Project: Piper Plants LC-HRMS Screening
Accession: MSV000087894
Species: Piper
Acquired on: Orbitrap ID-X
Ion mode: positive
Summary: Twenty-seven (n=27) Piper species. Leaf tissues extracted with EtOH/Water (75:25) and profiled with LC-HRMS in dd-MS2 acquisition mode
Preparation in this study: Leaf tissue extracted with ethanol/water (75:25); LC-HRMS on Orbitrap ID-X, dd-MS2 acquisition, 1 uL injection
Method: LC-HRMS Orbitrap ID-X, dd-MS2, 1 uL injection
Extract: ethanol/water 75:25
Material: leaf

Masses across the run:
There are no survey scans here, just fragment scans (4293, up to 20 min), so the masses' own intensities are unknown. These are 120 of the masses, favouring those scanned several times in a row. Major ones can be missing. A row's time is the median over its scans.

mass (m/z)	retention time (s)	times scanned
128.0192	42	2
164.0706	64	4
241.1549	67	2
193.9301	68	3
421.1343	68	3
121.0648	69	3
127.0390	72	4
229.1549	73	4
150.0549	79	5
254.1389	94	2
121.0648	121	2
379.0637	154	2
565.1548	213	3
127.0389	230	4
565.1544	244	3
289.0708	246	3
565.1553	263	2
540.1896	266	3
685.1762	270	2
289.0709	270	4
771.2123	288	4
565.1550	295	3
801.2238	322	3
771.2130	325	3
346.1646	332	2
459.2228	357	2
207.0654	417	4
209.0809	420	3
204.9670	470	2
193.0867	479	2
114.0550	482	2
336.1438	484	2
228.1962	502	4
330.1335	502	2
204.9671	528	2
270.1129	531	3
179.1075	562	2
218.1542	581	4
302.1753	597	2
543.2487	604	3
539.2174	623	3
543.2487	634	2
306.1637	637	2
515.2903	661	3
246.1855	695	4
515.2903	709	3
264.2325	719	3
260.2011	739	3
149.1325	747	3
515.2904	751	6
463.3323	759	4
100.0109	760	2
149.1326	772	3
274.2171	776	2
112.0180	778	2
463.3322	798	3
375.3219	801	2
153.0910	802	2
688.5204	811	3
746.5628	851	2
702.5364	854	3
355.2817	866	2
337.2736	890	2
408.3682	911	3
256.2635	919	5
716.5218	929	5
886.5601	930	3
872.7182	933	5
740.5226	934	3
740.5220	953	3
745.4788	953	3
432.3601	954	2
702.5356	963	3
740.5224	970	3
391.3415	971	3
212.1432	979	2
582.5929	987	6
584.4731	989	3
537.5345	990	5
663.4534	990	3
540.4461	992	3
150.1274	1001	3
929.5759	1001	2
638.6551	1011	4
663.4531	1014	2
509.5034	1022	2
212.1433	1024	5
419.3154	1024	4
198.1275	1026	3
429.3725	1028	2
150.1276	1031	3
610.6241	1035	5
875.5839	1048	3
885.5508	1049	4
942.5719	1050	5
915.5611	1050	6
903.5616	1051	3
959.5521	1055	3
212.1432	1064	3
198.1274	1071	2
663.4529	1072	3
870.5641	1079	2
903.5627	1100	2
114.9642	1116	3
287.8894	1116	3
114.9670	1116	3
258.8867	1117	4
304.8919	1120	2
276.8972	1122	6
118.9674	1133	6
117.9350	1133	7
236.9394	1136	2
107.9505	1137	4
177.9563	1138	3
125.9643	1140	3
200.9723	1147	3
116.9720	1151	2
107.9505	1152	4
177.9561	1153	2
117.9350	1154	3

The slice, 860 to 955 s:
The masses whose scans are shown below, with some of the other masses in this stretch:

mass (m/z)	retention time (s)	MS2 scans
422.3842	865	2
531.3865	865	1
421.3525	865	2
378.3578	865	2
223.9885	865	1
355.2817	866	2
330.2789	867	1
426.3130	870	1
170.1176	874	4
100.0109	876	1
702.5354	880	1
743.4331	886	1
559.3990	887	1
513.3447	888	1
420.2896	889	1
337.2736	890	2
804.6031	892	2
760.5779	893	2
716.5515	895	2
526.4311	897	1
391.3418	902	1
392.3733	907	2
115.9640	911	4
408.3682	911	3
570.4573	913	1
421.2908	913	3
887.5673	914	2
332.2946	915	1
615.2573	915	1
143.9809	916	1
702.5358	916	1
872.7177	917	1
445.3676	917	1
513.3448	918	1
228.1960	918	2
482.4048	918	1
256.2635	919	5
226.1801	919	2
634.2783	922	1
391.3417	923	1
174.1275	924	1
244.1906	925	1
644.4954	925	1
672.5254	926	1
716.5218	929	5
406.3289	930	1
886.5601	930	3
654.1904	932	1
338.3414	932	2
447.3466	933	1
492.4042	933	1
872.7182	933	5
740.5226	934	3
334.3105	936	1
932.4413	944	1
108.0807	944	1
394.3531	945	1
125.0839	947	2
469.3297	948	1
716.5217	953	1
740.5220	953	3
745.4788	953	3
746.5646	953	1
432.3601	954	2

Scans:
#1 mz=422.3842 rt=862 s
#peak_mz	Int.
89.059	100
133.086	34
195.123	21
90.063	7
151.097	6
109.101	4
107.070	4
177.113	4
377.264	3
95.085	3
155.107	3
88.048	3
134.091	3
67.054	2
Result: Likely formula C23H48O5 ([M+NH4]+, ion C23H52NO5+). Estimated probability 0.95. Class: Organooxygen compounds.
Structure candidates for C23H48O5 [M+NH4]+, most likely first:
52% 2-[2-[2-(2-pentadecoxyethoxy)ethoxy]ethoxy]ethanol, CCCCCCCCCCCCCCCOCCOCCOCCOCCO
48% something else
Peaks:
195.123 C8H19O5+
151.097 C6H15O4+
109.101 C8H13+
107.070 C4H11O3+

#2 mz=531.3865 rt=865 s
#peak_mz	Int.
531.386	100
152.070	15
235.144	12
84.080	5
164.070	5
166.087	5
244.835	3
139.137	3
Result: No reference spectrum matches. Formula: undetermined. Small ions: 166.087 C9H12NO2+, 152.070 C8H10NO2+, 84.080 C5H10N+. Often a marker: 84.080 (lysine or pipecolate immonium); isomers are possible.

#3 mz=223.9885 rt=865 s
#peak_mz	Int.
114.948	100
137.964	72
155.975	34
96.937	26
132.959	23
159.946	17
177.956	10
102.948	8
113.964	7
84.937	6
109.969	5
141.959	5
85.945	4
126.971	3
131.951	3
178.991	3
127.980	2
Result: Reads as inorganic or metal-containing ion. Estimated probability 0.80.

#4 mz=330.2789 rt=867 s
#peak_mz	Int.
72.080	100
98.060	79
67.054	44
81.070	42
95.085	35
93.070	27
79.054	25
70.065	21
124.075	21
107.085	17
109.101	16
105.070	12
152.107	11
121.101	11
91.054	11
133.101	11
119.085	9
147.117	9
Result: Composition C22H36NO+; not identified further. Estimated probability 1.00.
Peaks:
152.107 C9H14NO+
147.117 C11H15+
133.101 C10H13+
124.075 C7H10NO+
121.101 C9H13+
119.085 C9H11+
109.101 C8H13+
107.085 C8H11+
105.070 C8H9+
98.060 C5H8NO+
95.085 C7H11+
93.070 C7H9+
91.054 C7H7+
81.070 C6H9+
79.054 C6H7+
72.080 C4H10N+
70.065 C4H8N+
67.054 C5H7+

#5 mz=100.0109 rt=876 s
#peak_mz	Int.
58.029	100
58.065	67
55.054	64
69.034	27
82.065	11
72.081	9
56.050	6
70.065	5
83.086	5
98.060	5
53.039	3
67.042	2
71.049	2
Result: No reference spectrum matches. Formula: undetermined.

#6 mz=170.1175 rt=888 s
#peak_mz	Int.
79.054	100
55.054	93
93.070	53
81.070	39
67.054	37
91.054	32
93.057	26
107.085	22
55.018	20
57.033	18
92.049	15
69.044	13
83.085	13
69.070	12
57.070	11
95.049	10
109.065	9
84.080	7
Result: Composition C9H16NO2+; not identified further. Estimated probability 0.99.
Structure candidates for C9H15NO2 [M+H]+, most likely first:
10% azecane-2,10-dione, O=C1CCCCCCCC(=O)N1
90% something else
Peaks:
109.065 C7H9O+ (C2H7NO lost)
107.085 C8H11+ (CH5NO2 lost)
95.049 C6H7O+ (C3H9NO lost)
93.070 C7H9+ (C2H7NO2 lost)
93.057 C6H7N+•
92.049 C6H6N+
91.054 C7H7+
84.080 C5H10N+ (C4H6O2 lost)
83.085 C6H11+ (C3H5NO2 lost)
81.070 C6H9+ (C3H7NO2 lost)
79.054 C6H7+ (C3H9NO2 lost)
69.070 C5H9+
67.054 C5H7+
57.070 C4H9+
57.033 C3H5O+
55.054 C4H7+
55.018 C3H3O+

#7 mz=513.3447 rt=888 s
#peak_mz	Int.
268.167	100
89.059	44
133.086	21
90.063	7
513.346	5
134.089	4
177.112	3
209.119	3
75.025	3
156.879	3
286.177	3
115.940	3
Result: Tentative composition C32H46N2NaO2+. This ion alone may not settle the call. Estimated probability 0.72.
Peaks:
513.346 C32H46N2NaO2+ precursor
268.167 C16H23NNaO+

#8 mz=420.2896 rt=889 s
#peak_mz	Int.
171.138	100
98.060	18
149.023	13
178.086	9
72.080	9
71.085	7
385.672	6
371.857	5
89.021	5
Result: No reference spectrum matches. Ranked ion formulas (unconfirmed): C28H38NO2+ 0.88. Assuming C28H38NO2+: peaks explained: 178.086 C10H12NO2+, 171.138 C10H19O2+, 98.060 C5H8NO+, 72.080 C4H10N+, 71.085 C5H11+.

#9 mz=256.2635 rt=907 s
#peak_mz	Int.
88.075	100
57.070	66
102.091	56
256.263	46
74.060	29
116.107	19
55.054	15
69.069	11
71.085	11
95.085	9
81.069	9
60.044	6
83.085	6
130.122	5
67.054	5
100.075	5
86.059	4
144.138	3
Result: Neutral formula C16H33NO ([M+H]+); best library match Palmitamide, SMILES CCCCCCCCCCCCCCCC(N)=O. Chain, branch and double-bond positions are not determined.
Peaks:
256.263 C16H34NO+ precursor
130.122 C7H16NO+
116.107 C6H14NO+
102.091 C5H12NO+
100.075 C5H10NO+
95.085 C7H11+
88.075 C4H10NO+
86.059 C4H8NO+
83.085 C6H11+
81.069 C6H9+
74.060 C3H8NO+
71.085 C5H11+
69.069 C5H9+
67.054 C5H7+
57.070 C4H9+
55.054 C4H7+

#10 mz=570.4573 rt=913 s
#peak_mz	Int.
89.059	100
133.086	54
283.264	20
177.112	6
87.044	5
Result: Likely formula C29H60O9 ([M+NH4]+, ion C29H64NO9+). Estimated probability 0.93.
Structure candidates for C29H60O9 [M+NH4]+, most likely first:
26% CCCCCCCCCCCC(C)OCCOCCOCCOCCOCCOCCOCCOCCO
14% CCCCCCCCCCCCCOCCOCCOCCOCCOCCOCCOCCOCCO
4% CCCCCCCCCCC(CC)OCCOCCOCCOCCOCCOCCOCCOCCO (in silico)
3% CCCCCCC(CCCCCC)OCCOCCOCCOCCOCCOCCOCCOCCO (in silico)
53% something else
Peaks:
177.112 C8H17O4+
133.086 C6H13O3+
89.059 C4H9O2+
87.044 C4H7O2+

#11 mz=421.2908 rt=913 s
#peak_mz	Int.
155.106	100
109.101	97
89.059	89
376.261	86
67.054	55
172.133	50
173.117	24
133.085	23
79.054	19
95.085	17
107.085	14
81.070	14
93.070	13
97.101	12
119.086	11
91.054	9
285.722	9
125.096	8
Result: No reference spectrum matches. Ranked ion formulas (unconfirmed): C20H41N2O7+ 0.36. Small ions: 173.117 C9H17O3+, 172.133 C9H18NO2+, 155.106 C9H15O2+, 133.085 C6H13O3+, 125.096 C8H13O+, 119.086 C9H11+, 109.101 C8H13+, 107.085 C8H11+, 97.101 C7H13+, 95.085 C7H11+, 93.070 C7H9+, 91.054 C7H7+, 89.059 C4H9O2+, 81.070 C6H9+, 79.054 C6H7+, 67.054 C5H7+. Often a marker: 133.085 (polyethylene glycol unit), 89.059 (polyethylene glycol unit); isomers are possible.

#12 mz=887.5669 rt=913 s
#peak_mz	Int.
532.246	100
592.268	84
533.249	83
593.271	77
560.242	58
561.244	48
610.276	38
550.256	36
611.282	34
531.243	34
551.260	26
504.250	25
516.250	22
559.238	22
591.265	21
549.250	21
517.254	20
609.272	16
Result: Tentative composition C55H75N4O6+. Estimated probability 0.58.
Peaks:
610.276 C35H38N4O6+•
609.272 C35H37N4O6+
592.268 C37H38NO6+
560.242 C36H34NO5+
532.246 C35H34NO4+

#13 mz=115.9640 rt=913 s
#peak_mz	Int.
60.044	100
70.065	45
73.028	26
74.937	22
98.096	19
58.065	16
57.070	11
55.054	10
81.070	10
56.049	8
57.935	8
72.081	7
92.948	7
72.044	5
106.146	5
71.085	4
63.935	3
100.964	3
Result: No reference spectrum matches. Formula: undetermined.

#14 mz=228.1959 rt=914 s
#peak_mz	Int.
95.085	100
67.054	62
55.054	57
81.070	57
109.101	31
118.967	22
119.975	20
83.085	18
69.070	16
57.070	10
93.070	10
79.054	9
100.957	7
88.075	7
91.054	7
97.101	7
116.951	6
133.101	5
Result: Composition C13H26NO2+; not identified further. Estimated probability 1.00.
Peaks:
133.101 C10H13+
109.101 C8H13+
97.101 C7H13+
95.085 C7H11+
93.070 C7H9+
91.054 C7H7+
88.075 C4H10NO+
83.085 C6H11+
81.070 C6H9+
79.054 C6H7+
69.070 C5H9+
67.054 C5H7+
57.070 C4H9+
55.054 C4H7+

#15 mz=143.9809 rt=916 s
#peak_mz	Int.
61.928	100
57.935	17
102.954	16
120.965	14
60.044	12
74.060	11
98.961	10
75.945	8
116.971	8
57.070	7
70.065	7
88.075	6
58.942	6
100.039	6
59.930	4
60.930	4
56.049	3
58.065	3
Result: Reads as inorganic or metal-containing ion. Estimated probability 0.80.

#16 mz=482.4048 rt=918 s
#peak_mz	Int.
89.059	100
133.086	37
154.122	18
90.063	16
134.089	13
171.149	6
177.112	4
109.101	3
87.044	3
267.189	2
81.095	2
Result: Likely formula C25H52O7 ([M+NH4]+, ion C25H56NO7+). Estimated probability 0.95. Class: Organooxygen compounds.
Structure candidates for C25H52O7 [M+NH4]+, most likely first:
35% CCCCCCCCCCCCCOCCOCCOCCOCCOCCOCCO
65% something else
Peaks:
154.122 C9H16NO+

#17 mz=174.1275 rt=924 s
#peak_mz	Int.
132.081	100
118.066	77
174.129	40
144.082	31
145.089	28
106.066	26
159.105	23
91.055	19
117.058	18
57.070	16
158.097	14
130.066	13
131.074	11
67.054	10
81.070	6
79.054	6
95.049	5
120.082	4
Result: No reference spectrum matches. Formula: undetermined. Precursor loses C3H6 to 132.081, C4H8 to 118.066, C5H8 to 106.066. Small ions: 91.055 C7H7+, 81.070 C6H9+, 79.054 C6H7+, 67.054 C5H7+. Often a marker: 91.055 (benzyl or tropylium); isomers are possible.

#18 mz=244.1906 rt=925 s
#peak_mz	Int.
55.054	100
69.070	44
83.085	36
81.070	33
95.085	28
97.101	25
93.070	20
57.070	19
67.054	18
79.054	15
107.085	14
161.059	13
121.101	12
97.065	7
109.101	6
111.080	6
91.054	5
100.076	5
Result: Composition C13H26NO3+; not identified further. Estimated probability 1.00.
Peaks:
121.101 C9H13+
111.080 C7H11O+
109.101 C8H13+
107.085 C8H11+
100.076 C5H10NO+
97.101 C7H13+
97.065 C6H9O+
95.085 C7H11+
93.070 C7H9+
91.054 C7H7+
83.085 C6H11+
81.070 C6H9+
79.054 C6H7+
69.070 C5H9+
67.054 C5H7+
57.070 C4H9+
55.054 C4H7+

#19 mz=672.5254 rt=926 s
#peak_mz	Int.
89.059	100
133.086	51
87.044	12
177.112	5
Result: Likely formula C34H70O11 ([M+NH4]+, ion C34H74NO11+). Estimated probability 0.91. Class: Organooxygen compounds.
Structure candidates for C34H70O11 [M+NH4]+, most likely first:
28% CCCCCCCCCCCCCCOCCOCCOCCOCCOCCOCCOCCOCCOCCOCCO
5% CCCCCCCCCCCCC(C)OCCOCCOCCOCCOCCOCCOCCOCCOCCOCCO (in silico)
67% something else
Peaks:
177.112 C8H17O4+
133.086 C6H13O3+
89.059 C4H9O2+
87.044 C4H7O2+

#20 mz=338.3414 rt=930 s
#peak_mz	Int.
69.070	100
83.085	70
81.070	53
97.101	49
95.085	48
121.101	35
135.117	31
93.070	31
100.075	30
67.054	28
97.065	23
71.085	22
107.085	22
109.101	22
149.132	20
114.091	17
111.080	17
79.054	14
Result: FA 22:1 amide, C22H43NO, [M+H]+ (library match). Double-bond position and branching are not determined.
Peaks:
149.132 C11H17+
135.117 C10H15+
121.101 C9H13+
114.091 C6H12NO+
111.080 C7H11O+
109.101 C8H13+
107.085 C8H11+
100.075 C5H10NO+
97.101 C7H13+
97.065 C6H9O+
95.085 C7H11+
93.070 C7H9+
83.085 C6H11+
81.070 C6H9+
71.085 C5H11+
69.070 C5H9+
67.054 C5H7+

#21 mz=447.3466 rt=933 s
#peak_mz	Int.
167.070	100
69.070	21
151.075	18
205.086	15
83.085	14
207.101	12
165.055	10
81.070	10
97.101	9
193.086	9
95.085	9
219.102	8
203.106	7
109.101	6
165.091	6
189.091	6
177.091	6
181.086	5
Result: Composition C28H47O4+; not identified further. Estimated probability 0.91.
Peaks:
219.102 C13H15O3+
207.101 C12H15O3+
205.086 C12H13O3+
203.106 C13H15O2+
193.086 C11H13O3+
189.091 C12H13O2+
181.086 C10H13O3+
177.091 C11H13O2+
167.070 C9H11O3+
165.091 C10H13O2+
165.055 C9H9O3+
151.075 C9H11O2+
109.101 C8H13+
97.101 C7H13+
95.085 C7H11+
83.085 C6H11+
81.070 C6H9+
69.070 C5H9+

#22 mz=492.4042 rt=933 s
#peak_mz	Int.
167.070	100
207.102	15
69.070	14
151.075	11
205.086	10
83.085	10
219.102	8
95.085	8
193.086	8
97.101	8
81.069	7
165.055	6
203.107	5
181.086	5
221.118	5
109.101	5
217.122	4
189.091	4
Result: Likely formula C30H50O4 ([M+NH4]+, ion C30H54NO4+). Estimated probability 0.78.
Peaks:
219.102 C13H15O3+
217.122 C14H17O2+
207.102 C12H15O3+
205.086 C12H13O3+
203.107 C13H15O2+
193.086 C11H13O3+
189.091 C12H13O2+
181.086 C10H13O3+
167.070 C9H11O3+
165.055 C9H9O3+
151.075 C9H11O2+
109.101 C8H13+
97.101 C7H13+
95.085 C7H11+
83.085 C6H11+
81.069 C6H9+
69.070 C5H9+

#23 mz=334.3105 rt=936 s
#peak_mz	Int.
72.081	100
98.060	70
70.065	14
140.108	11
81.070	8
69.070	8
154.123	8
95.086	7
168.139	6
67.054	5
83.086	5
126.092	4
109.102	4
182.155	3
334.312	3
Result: Composition C22H40NO+; not identified further. Estimated probability 1.00. Class: Pyrrolidines.
Peaks:
334.312 C22H40NO+ precursor
154.123 C9H16NO+
126.092 C7H12NO+
98.060 C5H8NO+
95.086 C7H11+
83.086 C6H11+
81.070 C6H9+
72.081 C4H10N+
70.065 C4H8N+
69.070 C5H9+
67.054 C5H7+

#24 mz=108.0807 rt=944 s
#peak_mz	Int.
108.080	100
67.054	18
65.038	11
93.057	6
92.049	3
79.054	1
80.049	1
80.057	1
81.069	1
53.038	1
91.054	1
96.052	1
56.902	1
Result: C7H9N, seen as [M+H]+. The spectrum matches 2,6-Dimethylpyridine, Cc1cccc(C)n1 (MSI level 2). The isomer 3,5-Dimethylpyridine (Cc1cncc(C)c1) fits about as well.
Peaks:
108.080 C7H10N+ precursor
93.057 C6H7N+•
92.049 C6H6N+ (CH4 lost)
80.049 C5H6N+ (C2H4 lost)
79.054 C6H7+ (CH3N lost)
67.054 C5H7+ (C2H3N lost)
65.038 C5H5+ (C2H5N lost)

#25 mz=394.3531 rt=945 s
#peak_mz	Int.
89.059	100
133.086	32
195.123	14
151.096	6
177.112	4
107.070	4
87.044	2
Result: Likely formula C21H44O5 ([M+NH4]+, ion C21H48NO5+). Estimated probability 0.97. Class: Organooxygen compounds.
Structure candidates for C21H44O5 [M+NH4]+, most likely first:
13% 2-[2-[2-(2-tridecoxyethoxy)ethoxy]ethoxy]ethanol, CCCCCCCCCCCCCOCCOCCOCCOCCO
6% 2-[2-[2-(2-tridecan-7-yloxyethoxy)ethoxy]ethoxy]ethanol, CCCCCCC(CCCCCC)OCCOCCOCCOCCO
4% CCCCCCCCCCCC(C)OCCOCCOCCOCCO (in silico)
77% something else
Peaks:
195.123 C8H19O5+
151.096 C6H15O4+

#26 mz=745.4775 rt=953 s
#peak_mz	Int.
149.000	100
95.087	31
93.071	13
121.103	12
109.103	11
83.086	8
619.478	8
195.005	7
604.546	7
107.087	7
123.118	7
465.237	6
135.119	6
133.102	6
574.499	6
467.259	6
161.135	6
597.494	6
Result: Composition C41H71NaO8P+; not identified further. This ion alone may not settle the call. Estimated probability 0.96.
Peaks:
465.237 C23H39NaO6P+
83.086 C6H11+

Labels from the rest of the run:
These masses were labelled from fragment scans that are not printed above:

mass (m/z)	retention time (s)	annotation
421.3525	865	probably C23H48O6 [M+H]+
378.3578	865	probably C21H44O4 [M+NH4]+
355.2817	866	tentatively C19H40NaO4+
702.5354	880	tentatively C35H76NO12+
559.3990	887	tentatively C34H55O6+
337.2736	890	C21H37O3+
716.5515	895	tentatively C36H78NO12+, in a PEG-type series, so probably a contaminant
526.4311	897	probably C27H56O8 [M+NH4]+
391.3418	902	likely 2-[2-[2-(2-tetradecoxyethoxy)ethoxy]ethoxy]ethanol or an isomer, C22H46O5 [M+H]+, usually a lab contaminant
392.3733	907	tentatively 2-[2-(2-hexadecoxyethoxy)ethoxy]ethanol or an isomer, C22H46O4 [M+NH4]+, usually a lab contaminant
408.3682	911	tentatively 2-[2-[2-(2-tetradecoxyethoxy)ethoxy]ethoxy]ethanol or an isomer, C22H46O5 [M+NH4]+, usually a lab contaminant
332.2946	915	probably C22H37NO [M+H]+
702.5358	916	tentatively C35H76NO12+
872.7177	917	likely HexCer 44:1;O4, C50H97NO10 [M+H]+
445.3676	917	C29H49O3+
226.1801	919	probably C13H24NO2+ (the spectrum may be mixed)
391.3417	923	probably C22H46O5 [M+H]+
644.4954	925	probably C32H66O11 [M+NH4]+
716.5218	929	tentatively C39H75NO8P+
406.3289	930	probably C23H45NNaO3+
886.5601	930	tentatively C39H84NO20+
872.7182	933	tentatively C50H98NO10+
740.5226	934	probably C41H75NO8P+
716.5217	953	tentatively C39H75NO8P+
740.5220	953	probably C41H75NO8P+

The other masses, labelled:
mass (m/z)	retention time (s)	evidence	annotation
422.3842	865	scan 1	probably C23H48O5 [M+NH4]+
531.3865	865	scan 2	unknown
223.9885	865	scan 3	probably an inorganic or metal-containing ion
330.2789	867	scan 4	C22H36NO+
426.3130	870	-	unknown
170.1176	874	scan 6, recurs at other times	C9H16NO2+ (perhaps background, or a peak's tail)
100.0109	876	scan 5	unknown
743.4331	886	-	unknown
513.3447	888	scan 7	tentatively C32H46N2NaO2+
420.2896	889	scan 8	unknown
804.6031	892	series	probably a PEG-type polymer or detergent, in a series with steps of C2H4O
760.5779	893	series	probably a PEG-type polymer or detergent, in a series with steps of C2H4O
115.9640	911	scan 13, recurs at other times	unknown (perhaps background, or a peak's tail)
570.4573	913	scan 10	probably C29H60O9 [M+NH4]+
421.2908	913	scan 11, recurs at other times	unknown (perhaps background, or a peak's tail)
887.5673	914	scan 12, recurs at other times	tentatively C55H75N4O6+ (perhaps background, or a peak's tail)
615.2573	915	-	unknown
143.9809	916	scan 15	probably an inorganic or metal-containing ion
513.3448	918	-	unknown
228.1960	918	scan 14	C13H26NO2+
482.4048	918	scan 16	probably C25H52O7 [M+NH4]+
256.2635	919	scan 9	putatively Palmitamide or an isomer, C16H33NO [M+H]+, usually a lab contaminant
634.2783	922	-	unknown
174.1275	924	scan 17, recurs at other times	unknown (perhaps background, or a peak's tail)
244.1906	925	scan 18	C13H26NO3+
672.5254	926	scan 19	probably C34H70O11 [M+NH4]+, in a PEG-type series, so probably a contaminant
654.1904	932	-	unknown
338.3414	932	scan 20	putatively FA 22:1 amide, C22H43NO [M+H]+, usually a lab contaminant
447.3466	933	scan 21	C28H47O4+
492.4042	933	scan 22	probably C30H50O4 [M+NH4]+
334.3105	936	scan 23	C22H40NO+
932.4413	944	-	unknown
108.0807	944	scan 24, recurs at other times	putatively 2,6-Dimethylpyridine or an isomer, C7H9N [M+H]+, usually a lab contaminant (perhaps background, or a peak's tail)
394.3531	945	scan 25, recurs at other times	probably C21H44O5 [M+NH4]+ (perhaps background, or a peak's tail)
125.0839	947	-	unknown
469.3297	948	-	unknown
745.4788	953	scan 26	probably C41H71NaO8P+
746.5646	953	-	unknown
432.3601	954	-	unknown